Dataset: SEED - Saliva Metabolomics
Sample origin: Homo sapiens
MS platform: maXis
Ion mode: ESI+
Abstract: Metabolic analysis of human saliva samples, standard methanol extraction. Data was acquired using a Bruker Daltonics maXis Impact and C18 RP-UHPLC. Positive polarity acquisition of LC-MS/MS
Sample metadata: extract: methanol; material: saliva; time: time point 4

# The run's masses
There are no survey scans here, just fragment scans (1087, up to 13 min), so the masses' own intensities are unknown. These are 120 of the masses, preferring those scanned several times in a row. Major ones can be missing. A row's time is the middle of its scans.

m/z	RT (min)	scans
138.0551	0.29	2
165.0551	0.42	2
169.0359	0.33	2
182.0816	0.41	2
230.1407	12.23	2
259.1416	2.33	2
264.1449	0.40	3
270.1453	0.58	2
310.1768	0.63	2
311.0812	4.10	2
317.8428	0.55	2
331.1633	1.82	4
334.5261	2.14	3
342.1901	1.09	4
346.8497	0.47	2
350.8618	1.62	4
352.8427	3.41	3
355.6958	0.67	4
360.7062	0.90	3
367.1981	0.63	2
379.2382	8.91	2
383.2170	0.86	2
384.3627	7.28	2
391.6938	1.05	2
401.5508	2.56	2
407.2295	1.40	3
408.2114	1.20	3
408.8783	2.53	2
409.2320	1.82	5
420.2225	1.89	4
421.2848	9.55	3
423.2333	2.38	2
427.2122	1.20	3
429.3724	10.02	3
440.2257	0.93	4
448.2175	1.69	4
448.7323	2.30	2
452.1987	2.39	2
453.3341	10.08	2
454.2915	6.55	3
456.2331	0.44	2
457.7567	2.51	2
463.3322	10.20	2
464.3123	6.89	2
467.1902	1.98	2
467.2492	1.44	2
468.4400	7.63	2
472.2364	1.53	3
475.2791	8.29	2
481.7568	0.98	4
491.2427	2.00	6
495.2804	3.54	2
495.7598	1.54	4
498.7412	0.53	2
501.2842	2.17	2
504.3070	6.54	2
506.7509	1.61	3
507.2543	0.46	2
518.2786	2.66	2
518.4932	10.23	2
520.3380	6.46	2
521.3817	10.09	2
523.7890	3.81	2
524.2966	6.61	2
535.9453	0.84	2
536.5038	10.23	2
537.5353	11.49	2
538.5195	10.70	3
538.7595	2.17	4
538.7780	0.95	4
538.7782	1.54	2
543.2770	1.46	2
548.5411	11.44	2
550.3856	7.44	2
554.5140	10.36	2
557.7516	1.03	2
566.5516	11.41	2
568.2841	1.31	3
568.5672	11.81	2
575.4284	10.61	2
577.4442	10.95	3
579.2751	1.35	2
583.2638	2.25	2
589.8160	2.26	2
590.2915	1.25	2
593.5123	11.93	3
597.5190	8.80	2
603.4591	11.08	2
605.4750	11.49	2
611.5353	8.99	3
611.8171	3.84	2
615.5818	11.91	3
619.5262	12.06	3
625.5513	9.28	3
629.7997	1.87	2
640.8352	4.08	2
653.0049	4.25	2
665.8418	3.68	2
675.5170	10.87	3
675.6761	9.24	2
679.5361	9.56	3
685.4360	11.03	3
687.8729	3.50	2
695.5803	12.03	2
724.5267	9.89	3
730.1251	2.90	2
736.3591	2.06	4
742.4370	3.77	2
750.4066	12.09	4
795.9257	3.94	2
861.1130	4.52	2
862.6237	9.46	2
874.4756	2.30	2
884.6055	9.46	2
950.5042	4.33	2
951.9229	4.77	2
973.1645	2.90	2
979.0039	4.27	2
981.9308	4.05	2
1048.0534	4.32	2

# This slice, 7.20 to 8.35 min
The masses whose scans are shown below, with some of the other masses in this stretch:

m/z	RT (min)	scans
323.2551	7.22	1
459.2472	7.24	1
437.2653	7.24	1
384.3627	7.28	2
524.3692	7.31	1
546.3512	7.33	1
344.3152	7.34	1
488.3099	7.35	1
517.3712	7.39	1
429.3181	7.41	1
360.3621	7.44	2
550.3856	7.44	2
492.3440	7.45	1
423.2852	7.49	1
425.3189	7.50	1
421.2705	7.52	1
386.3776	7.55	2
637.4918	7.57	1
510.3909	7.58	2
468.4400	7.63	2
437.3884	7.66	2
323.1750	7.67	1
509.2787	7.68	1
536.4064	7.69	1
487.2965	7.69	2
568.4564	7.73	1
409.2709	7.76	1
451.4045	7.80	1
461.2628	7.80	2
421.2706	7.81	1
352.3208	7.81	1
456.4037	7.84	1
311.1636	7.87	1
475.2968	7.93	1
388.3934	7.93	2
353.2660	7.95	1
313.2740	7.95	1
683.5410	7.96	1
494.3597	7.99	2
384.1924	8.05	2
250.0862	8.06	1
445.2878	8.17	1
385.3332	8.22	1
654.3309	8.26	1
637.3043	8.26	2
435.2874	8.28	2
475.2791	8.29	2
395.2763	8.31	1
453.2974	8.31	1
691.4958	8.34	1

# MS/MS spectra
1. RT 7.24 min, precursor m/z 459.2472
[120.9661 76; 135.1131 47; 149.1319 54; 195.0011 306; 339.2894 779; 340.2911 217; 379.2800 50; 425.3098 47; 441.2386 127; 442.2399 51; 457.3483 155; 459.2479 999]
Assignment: Likely formula C21H41O7P ([M+Na]+, ion C21H41NaO7P+). Estimated probability 0.98.
Peaks: 459.2479 = C21H41NaO7P+ (precursor) | 441.2386 = C21H39NaO6P+ loss of H2O | 379.2800 = C21H40NaO4+ loss of HPO3 | 339.2894 = C19H40NaO3+ | 149.1319 = C11H17+

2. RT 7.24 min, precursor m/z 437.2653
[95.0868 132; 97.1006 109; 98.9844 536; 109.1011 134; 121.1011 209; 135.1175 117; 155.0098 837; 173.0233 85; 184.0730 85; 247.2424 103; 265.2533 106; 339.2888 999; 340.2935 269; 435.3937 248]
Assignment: Elutes with scan 1, and together they fit one molecule, C21H41O7P, as [M+Na]+ there and [M+H]+ here. [M+H]+ of C21H41O7P. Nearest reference: LPA 18:1; the fit is partial. Compound class: lysophosphatidic acid.
Peaks: 339.2888 = C21H39O3+ loss of H3PO4 | 265.2533 = C18H33O+ | 247.2424 = C18H31+ | 155.0098 = C3H8O5P+ | 135.1175 = C10H15+ | 121.1011 = C9H13+ | 109.1011 = C8H13+ | 98.9844 = H4O4P+ | 97.1006 = C7H13+ | 95.0868 = C7H11+

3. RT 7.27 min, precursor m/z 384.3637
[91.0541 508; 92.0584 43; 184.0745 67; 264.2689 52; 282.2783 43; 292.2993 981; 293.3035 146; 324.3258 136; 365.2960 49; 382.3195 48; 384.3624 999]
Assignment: Likely formula C27H46N ([M]+, ion C27H46N+). Estimated probability 0.85. Likely class: Benzene and substituted derivatives.
Peaks: 384.3624 = C27H46N+ (precursor) | 292.2993 = C20H38N+ loss of C7H8 | 264.2689 = C18H34N+ | 91.0541 = C7H7+
Chance of each structure for C27H46N [M]+: CCCCCC=CCC=CCCCCCCCC[N+](C)(C)Cc1ccccc1 (in silico) (20%) | not listed (80%)

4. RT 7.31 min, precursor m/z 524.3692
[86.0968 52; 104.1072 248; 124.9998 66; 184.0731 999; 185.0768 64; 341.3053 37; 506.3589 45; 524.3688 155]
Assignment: Fragments are those of a lysophosphatidylcholine. Mass fits LPC 18:0, C26H54NO7P, as [M+H]+.
Peaks: 524.3688 = C26H55NO7P+ (precursor) | 506.3589 = C26H53NO6P+ loss of H2O | 184.0731 = C5H15NO4P+ | 124.9998 = C2H6O4P+ | 104.1072 = C5H14NO+ | 86.0968 = C5H12N+

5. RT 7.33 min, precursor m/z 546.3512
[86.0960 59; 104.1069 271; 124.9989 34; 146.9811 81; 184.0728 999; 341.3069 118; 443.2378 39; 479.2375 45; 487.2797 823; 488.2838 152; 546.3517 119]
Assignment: Comes out with scan 4, and together they fit one molecule, C26H54NO7P, as [M+H]+ there and [M+Na]+ here. So this ion is probably C26H54NNaO7P+.
Peaks: 546.3517 = C26H54NNaO7P+ (precursor) | 487.2797 = C23H45NaO7P+ loss of C3H9N | 341.3069 = C21H41O3+ | 146.9811 = C2H5NaO4P+ | 104.1069 = C5H14NO+ | 86.0960 = C5H12N+

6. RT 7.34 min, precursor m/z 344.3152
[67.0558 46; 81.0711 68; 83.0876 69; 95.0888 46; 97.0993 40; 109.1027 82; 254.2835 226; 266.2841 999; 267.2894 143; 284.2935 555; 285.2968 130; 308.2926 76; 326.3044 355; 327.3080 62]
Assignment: Lipid Cer 20:0;O2 (C20H41NO3, [M+H]+); chains and positions are not fixed. Estimated probability 0.93.
Peaks: 326.3044 = C20H40NO2+ loss of H2O | 284.2935 = C18H38NO+ loss of C2H4O2 | 266.2841 = C18H36N+ loss of C2H6O3 | 254.2835 = C17H36N+ loss of C3H6O3 | 109.1027 = C8H13+ | 81.0711 = C6H9+

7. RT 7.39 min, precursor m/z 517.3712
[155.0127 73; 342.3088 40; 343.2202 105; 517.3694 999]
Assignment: Tentative composition C26H54NaO8+. Another ion of the same compound would help confirm this.

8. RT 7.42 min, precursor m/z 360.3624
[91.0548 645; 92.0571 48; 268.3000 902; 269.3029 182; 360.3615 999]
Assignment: Cetalkonium, CCCCCCCCCCCCCCCC[N+](C)(C)Cc1ccccc1 or a close isomer (C25H46N, [M]+). Estimated probability 0.97. Likely class: Benzene and substituted derivatives.
Peaks: 360.3615 = C25H46N+ (precursor) | 268.3000 = C18H38N+ loss of C7H8 | 91.0548 = C7H7+

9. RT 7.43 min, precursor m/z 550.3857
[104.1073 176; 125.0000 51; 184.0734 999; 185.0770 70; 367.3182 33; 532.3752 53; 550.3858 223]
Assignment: LPC 20:1, C28H56NO7P, [M+H]+; lysophosphatidylcholine by its class-specific fragments.
Peaks: 550.3858 = C28H57NO7P+ (precursor) | 532.3752 = C28H55NO6P+ loss of H2O | 184.0734 = C5H15NO4P+ | 125.0000 = C2H6O4P+ | 104.1073 = C5H14NO+

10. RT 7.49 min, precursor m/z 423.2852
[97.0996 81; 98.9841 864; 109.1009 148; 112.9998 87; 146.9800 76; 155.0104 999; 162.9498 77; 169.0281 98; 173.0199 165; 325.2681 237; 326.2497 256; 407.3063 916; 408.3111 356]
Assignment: Tentatively the lipid LPA O-18:1 (C21H43O6P, [M+H]+). A better scan would help confirm this. Estimated probability 0.53.
Peaks: 173.0199 = C3H10O6P+ | 155.0104 = C3H8O5P+ | 112.9998 = CH6O4P+ | 109.1009 = C8H13+ | 98.9841 = H4O4P+

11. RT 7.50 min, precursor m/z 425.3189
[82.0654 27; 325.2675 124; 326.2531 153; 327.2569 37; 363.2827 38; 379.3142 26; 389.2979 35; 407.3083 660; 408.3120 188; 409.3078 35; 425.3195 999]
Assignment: Mass differences fit H2O to 407.3083. Ranked ion formulas (unconfirmed): C27H41N2O2+ 0.36; C24H45N2O2S+ 0.11.

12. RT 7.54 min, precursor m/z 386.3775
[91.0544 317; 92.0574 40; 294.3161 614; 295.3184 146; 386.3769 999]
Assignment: Composition C27H48N+; not identified further. Estimated probability 1.00. Likely class: Benzene and substituted derivatives.
Peaks: 386.3769 = C27H48N+ (precursor) | 294.3161 = C20H40N+ loss of C7H8 | 91.0544 = C7H7+
Chance of each structure: benzyl-dimethyl-[(Z)-octadec-9-enyl]azanium, CCCCCCCCC=CCCCCCCCC[N+](C)(C)Cc1ccccc1 as [M]+ (47%) | N-benzylicos-11-en-1-amine, CCCCCCCCC=CCCCCCCCCCCNCc1ccccc1 as [M+H]+ (5%) | not listed (48%)

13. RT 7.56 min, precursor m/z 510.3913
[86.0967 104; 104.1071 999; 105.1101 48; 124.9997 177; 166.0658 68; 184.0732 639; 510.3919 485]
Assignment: LPC O-18:0, C26H56NO6P, [M+H]+ (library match).
Peaks: 510.3919 = C26H57NO6P+ (precursor) | 184.0732 = C5H15NO4P+ | 124.9997 = C2H6O4P+ | 104.1071 = C5H14NO+ | 86.0967 = C5H12N+

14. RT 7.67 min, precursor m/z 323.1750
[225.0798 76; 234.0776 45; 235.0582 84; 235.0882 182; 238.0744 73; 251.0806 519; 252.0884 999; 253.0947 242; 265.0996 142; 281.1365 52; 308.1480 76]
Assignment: [M+H]+ of C20H22N2O2; a weak lead is 1-(methylamino)-4-(pentylamino)anthracene-9,10-dione, CCCCCNc1ccc(NC)c2c1C(=O)c1ccccc1C2=O or something close to it. Estimated probability 0.52. Likely class: Anthracenes.
Peaks: 265.0996 = C16H13N2O2+ loss of C4H10 | 251.0806 = C15H11N2O2+ loss of C5H12 | 235.0882 = C15H11N2O+ loss of C5H12O
Chance of each structure for C20H22N2O2 [M+H]+: 1-(methylamino)-4-(pentylamino)anthracene-9,10-dione, CCCCCNc1ccc(NC)c2c1C(=O)c1ccccc1C2=O (13%) | not listed (87%)

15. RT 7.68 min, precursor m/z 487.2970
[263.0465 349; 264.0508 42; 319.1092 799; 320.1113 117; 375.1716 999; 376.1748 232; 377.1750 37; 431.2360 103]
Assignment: [M+H]+ of C29H43O4P; best candidate, uncertain: CC(C)(C)c1cc2c(c(C(C)(C)C)c1)OP(=O)(O)Oc1c(cc(C(C)(C)C)cc1C(C)(C)C)C2. Estimated probability 0.53. Likely class: Organic phosphoric acids and derivatives.
Peaks: 431.2360 = C25H36O4P+ loss of C4H8 | 375.1716 = C21H28O4P+ | 319.1092 = C17H20O4P+ | 263.0465 = C13H12O4P+
Chance of each structure for C29H43O4P [M+H]+: CC(C)(C)c1cc2c(c(C(C)(C)C)c1)OP(=O)(O)Oc1c(cc(C(C)(C)C)cc1C(C)(C)C)C2 (53%) | CC(C)(C)c1ccc2c(C(C)(C)C)c1Cc1c(C(C)(C)C)ccc(c1C(C)(C)C)OP(=O)(O)O2 (4%) | COP1(=O)Oc2c(cc(C(C)(C)C)cc2C(C)(C)C)-c2cc(C(C)(C)C)cc(C(C)(C)C)c2O1 (4%) | CC(C)(C)c1cc2c(c(C(C)(C)C)c1)Cc1c(cc(C(C)(C)C)cc1C(C)(C)C)OP(=O)(O)O2 (4%) | not listed (35%)

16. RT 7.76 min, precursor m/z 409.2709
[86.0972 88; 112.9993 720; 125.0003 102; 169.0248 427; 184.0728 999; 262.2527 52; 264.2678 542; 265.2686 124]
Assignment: By mass alone: 86.0972 C5H12N+. Ranked ion formulas (unconfirmed): C22H37N2O5+ 0.12.

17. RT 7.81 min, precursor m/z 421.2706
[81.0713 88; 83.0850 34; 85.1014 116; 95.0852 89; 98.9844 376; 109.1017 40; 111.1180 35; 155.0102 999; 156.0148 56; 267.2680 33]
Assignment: Likely formula C21H41O6P ([M+H]+, ion C21H42O6P+). Estimated probability 0.74.
Peaks: 155.0102 = C3H8O5P+ | 109.1017 = C8H13+ | 98.9844 = H4O4P+ | 95.0852 = C7H11+ | 85.1014 = C6H13+

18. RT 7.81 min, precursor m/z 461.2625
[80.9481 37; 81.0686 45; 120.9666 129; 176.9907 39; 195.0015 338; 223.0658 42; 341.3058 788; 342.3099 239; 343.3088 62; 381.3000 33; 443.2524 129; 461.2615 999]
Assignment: Composition C21H43NaO7P+; not identified further.

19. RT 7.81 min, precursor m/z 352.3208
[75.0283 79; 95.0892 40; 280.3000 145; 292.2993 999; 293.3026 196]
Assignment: Composition C22H42NO2+; not identified further. Estimated probability 0.97.
Peaks: 292.2993 = C20H38N+ loss of C2H4O2 | 280.3000 = C19H38N+ loss of C3H4O2

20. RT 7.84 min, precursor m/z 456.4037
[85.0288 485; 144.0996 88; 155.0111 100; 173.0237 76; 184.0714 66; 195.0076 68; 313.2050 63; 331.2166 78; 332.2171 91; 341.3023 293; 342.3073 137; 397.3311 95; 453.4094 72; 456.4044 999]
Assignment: Tentative composition C27H54NO4+. The call may need more than this one scan.

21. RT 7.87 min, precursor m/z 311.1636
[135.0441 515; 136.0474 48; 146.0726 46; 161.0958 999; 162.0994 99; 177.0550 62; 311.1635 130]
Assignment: [M+H]+ of Avobenzone (C20H22O3); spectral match. COc1ccc(C(=O)CC(=O)c2ccc(C(C)(C)C)cc2)cc1. Class: Phenylpropanoids and polyketides / Linear 1,3-diarylpropanoids.
Peaks: 311.1635 = C20H23O3+ (precursor) | 177.0550 = C10H9O3+ (*C(=O)CC(=O)c1ccc(OC)cc1) | 161.0958 = C11H13O+ (*C(=O)c1ccc(C(C)(C)C)cc1) | 135.0441 = C8H7O2+ methylenedioxybenzyl or methoxybenzoyl

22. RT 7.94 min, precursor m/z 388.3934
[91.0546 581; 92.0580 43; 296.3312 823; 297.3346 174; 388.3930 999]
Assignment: N-Benzyldimethylstearyl ammonium, CCCCCCCCCCCCCCCCCC[N+](C)(C)Cc1ccccc1 or a close isomer (C27H50N, [M]+). Estimated probability 0.96.
Peaks: 388.3930 = C27H50N+ (precursor) | 296.3312 = C20H42N+ loss of C7H8 | 91.0546 = C7H7+

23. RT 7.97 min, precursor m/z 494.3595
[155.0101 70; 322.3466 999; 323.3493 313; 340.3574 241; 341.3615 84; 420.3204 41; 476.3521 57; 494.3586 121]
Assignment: LPE O-20:1, C25H52NO6P, [M+H]+ (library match). Compound class: ether lysophosphatidylethanolamine.
Peaks: 494.3586 = C25H53NO6P+ (precursor) | 476.3521 = C25H51NO5P+ loss of H2O | 340.3574 = C22H46NO+ | 322.3466 = C22H44N+ | 155.0101 = C3H8O5P+

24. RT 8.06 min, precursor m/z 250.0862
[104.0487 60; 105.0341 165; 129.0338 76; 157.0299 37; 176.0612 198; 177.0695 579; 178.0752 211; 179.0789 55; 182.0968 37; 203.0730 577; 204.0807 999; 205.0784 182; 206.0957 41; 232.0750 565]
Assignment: Level 3: C16H11NO2 | [M+H]+ | 2-Cyano-3,3-diphenylacrylic acid or isomer | N#CC(C(=O)O)=C(c1ccccc1)c1ccccc1.
Peaks: 232.0750 = C16H10NO+ loss of H2O | 204.0807 = C15H10N+ loss of CH2O2 | 177.0695 = C14H9+ loss of C2H3NO2 | 105.0341 = C7H5O+

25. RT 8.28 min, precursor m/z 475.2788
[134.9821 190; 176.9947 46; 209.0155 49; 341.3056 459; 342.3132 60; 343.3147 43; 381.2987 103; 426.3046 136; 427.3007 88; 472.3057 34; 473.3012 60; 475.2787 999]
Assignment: [M+Na]+ of C22H45O7P; a weak lead is CCCCCCCCCCCCCCCCCC(=O)OCC(O)COP(=O)(O)OC or something close to it. Estimated probability 0.56.
Peaks: 475.2787 = C22H45NaO7P+ (precursor) | 381.2987 = C21H42NaO4+ loss of CH3O3P | 341.3056 = C21H41O3+ | 134.9821 = CH5NaO4P+

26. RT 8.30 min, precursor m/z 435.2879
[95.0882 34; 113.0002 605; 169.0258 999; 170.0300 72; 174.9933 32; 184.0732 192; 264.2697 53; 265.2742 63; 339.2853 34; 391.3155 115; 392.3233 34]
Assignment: Likely formula C22H43O6P ([M+H]+, ion C22H44O6P+). Estimated probability 0.91.
Peaks: 169.0258 = C4H10O5P+ | 113.0002 = CH6O4P+
Chance of each structure for C22H43O6P [M+H]+: CCCCCCCCC=CCCCCCCC=COCC(O)COP(=O)(O)OC (in silico) (15%) | not listed (85%)

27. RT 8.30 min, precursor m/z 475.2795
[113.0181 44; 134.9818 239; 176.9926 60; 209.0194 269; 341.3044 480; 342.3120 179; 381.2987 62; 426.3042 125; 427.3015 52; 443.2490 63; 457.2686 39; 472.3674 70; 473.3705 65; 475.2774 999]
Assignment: [M+Na]+ of C22H45O7P; a weak lead is CCCCCCCCCCCCCCCCCC(=O)OCC(O)COP(=O)(O)OC or something close to it. Estimated probability 0.57. Likely class: Glycerophospholipids.
Peaks: 475.2774 = C22H45NaO7P+ (precursor) | 457.2686 = C22H43NaO6P+ loss of H2O | 381.2987 = C21H42NaO4+ loss of CH3O3P | 341.3044 = C21H41O3+ | 209.0194 = C4H11NaO6P+ | 176.9926 = C3H7NaO5P+ | 134.9818 = CH5NaO4P+

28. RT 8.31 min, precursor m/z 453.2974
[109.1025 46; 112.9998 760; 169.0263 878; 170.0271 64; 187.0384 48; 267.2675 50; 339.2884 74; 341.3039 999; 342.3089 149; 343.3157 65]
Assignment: Appears at about the same time as scan 25, and together they fit one molecule, C22H45O7P, as [M+Na]+ there and [M+H]+ here. [M+H]+ of C22H45O7P; a weak lead is CCCCCCCCCCCCCCCCCC(=O)OCC(O)COP(=O)(O)OC or something close to it. Estimated probability 0.67.
Peaks: 341.3039 = C21H41O3+ | 339.2884 = C21H39O3+ | 267.2675 = C18H35O+ | 169.0263 = C4H10O5P+ | 112.9998 = CH6O4P+ | 109.1025 = C8H13+

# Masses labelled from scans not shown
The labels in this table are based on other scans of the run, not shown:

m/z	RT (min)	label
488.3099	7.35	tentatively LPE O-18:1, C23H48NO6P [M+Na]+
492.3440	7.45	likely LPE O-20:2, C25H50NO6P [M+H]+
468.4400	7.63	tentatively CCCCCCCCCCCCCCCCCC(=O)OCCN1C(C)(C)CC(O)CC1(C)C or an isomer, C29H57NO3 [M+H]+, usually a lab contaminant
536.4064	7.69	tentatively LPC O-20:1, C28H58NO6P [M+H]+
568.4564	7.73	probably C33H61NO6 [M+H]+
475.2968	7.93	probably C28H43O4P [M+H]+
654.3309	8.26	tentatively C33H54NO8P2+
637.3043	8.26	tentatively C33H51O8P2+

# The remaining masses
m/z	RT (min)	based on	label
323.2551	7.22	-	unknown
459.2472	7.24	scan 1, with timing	probably [M+Na]+ of the molecule that gives 437.2653 (tentatively LPA 18:1 or an isomer)
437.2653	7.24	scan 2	tentatively LPA 18:1 or an isomer, C21H41O7P [M+H]+
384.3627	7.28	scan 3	probably C27H46N [M]+
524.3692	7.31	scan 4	LPC 18:0, C26H54NO7P [M+H]+
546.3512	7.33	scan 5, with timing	probably [M+Na]+ of the molecule that gives 524.3692 (LPC 18:0)
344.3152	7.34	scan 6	Cer 20:0;O2, C20H41NO3 [M+H]+
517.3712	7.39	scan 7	tentatively C26H54NaO8+
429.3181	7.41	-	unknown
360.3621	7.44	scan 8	Cetalkonium or an isomer, C25H46N [M]+, usually a lab contaminant
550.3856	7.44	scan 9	LPC 20:1, C28H56NO7P [M+H]+
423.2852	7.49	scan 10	tentatively LPA O-18:1, C21H43O6P [M+H]+
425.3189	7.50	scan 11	unknown
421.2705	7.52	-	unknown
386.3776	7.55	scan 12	C27H48N+
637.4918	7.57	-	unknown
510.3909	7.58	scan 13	putatively LPC O-18:0, C26H56NO6P [M+H]+
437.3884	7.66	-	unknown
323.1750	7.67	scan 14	tentatively 1-(methylamino)-4-(pentylamino)anthracene-9,10-dione or an isomer, C20H22N2O2 [M+H]+
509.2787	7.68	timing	probably [M+Na]+ of the molecule that gives 487.2965 (C29H43O4P), usually a lab contaminant
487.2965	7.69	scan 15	tentatively CC(C)(C)c1cc2c(c(C(C)(C)C)c1)OP(=O)(O)Oc1c(cc(C(C)(C)C)cc1C(C)(C)C)C2, C29H43O4P [M+H]+, usually a lab contaminant
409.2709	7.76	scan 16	unknown
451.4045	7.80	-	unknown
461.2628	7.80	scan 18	probably C21H43NaO7P+
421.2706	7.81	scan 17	probably C21H41O6P [M+H]+
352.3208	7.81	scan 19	C22H42NO2+
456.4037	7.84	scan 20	tentatively C27H54NO4+
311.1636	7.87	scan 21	putatively Avobenzone, C20H22O3 [M+H]+
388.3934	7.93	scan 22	N-Benzyldimethylstearyl ammonium or an isomer, C27H50N [M]+, usually a lab contaminant
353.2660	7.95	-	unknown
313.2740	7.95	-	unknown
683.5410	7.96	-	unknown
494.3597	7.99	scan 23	putatively LPE O-20:1, C25H52NO6P [M+H]+
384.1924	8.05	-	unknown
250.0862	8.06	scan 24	tentatively 2-Cyano-3,3-diphenylacrylic acid or an isomer, C16H11NO2 [M+H]+
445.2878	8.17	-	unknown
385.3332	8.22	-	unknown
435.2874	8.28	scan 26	probably C22H43O6P [M+H]+
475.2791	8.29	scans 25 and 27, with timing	probably [M+Na]+ of the molecule that gives 453.2974 (tentatively CCCCCCCCCCCCCCCCCC(=O)OCC(O)COP(=O)(O)OC or an isomer)
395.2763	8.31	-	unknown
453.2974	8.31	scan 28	tentatively CCCCCCCCCCCCCCCCCC(=O)OCC(O)COP(=O)(O)OC or an isomer, C22H45O7P [M+H]+
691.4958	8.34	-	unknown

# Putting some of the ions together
- At 7.24 min, 2 masses probably come from one molecule, tentatively LPA 18:1 or an isomer (C21H41O7P): 437.2653 [M+H]+ and 459.2472 [M+Na]+.
- At 7.31 min, 2 masses probably come from one molecule, LPC 18:0 (C26H54NO7P): 524.3692 [M+H]+ and 546.3512 [M+Na]+.
- At 7.69 min, 2 masses probably come from one molecule, tentatively CC(C)(C)c1cc2c(c(C(C)(C)C)c1)OP(=O)(O)Oc1c(cc(C(C)(C)C)cc1C(C)(C)C)C2 (C29H43O4P), usually a lab contaminant: 487.2965 [M+H]+ and 509.2787 [M+Na]+.
- At 8.31 min, 2 masses probably come from one molecule, tentatively CCCCCCCCCCCCCCCCCC(=O)OCC(O)COP(=O)(O)OC or an isomer (C22H45O7P): 453.2974 [M+H]+ and 475.2791 [M+Na]+.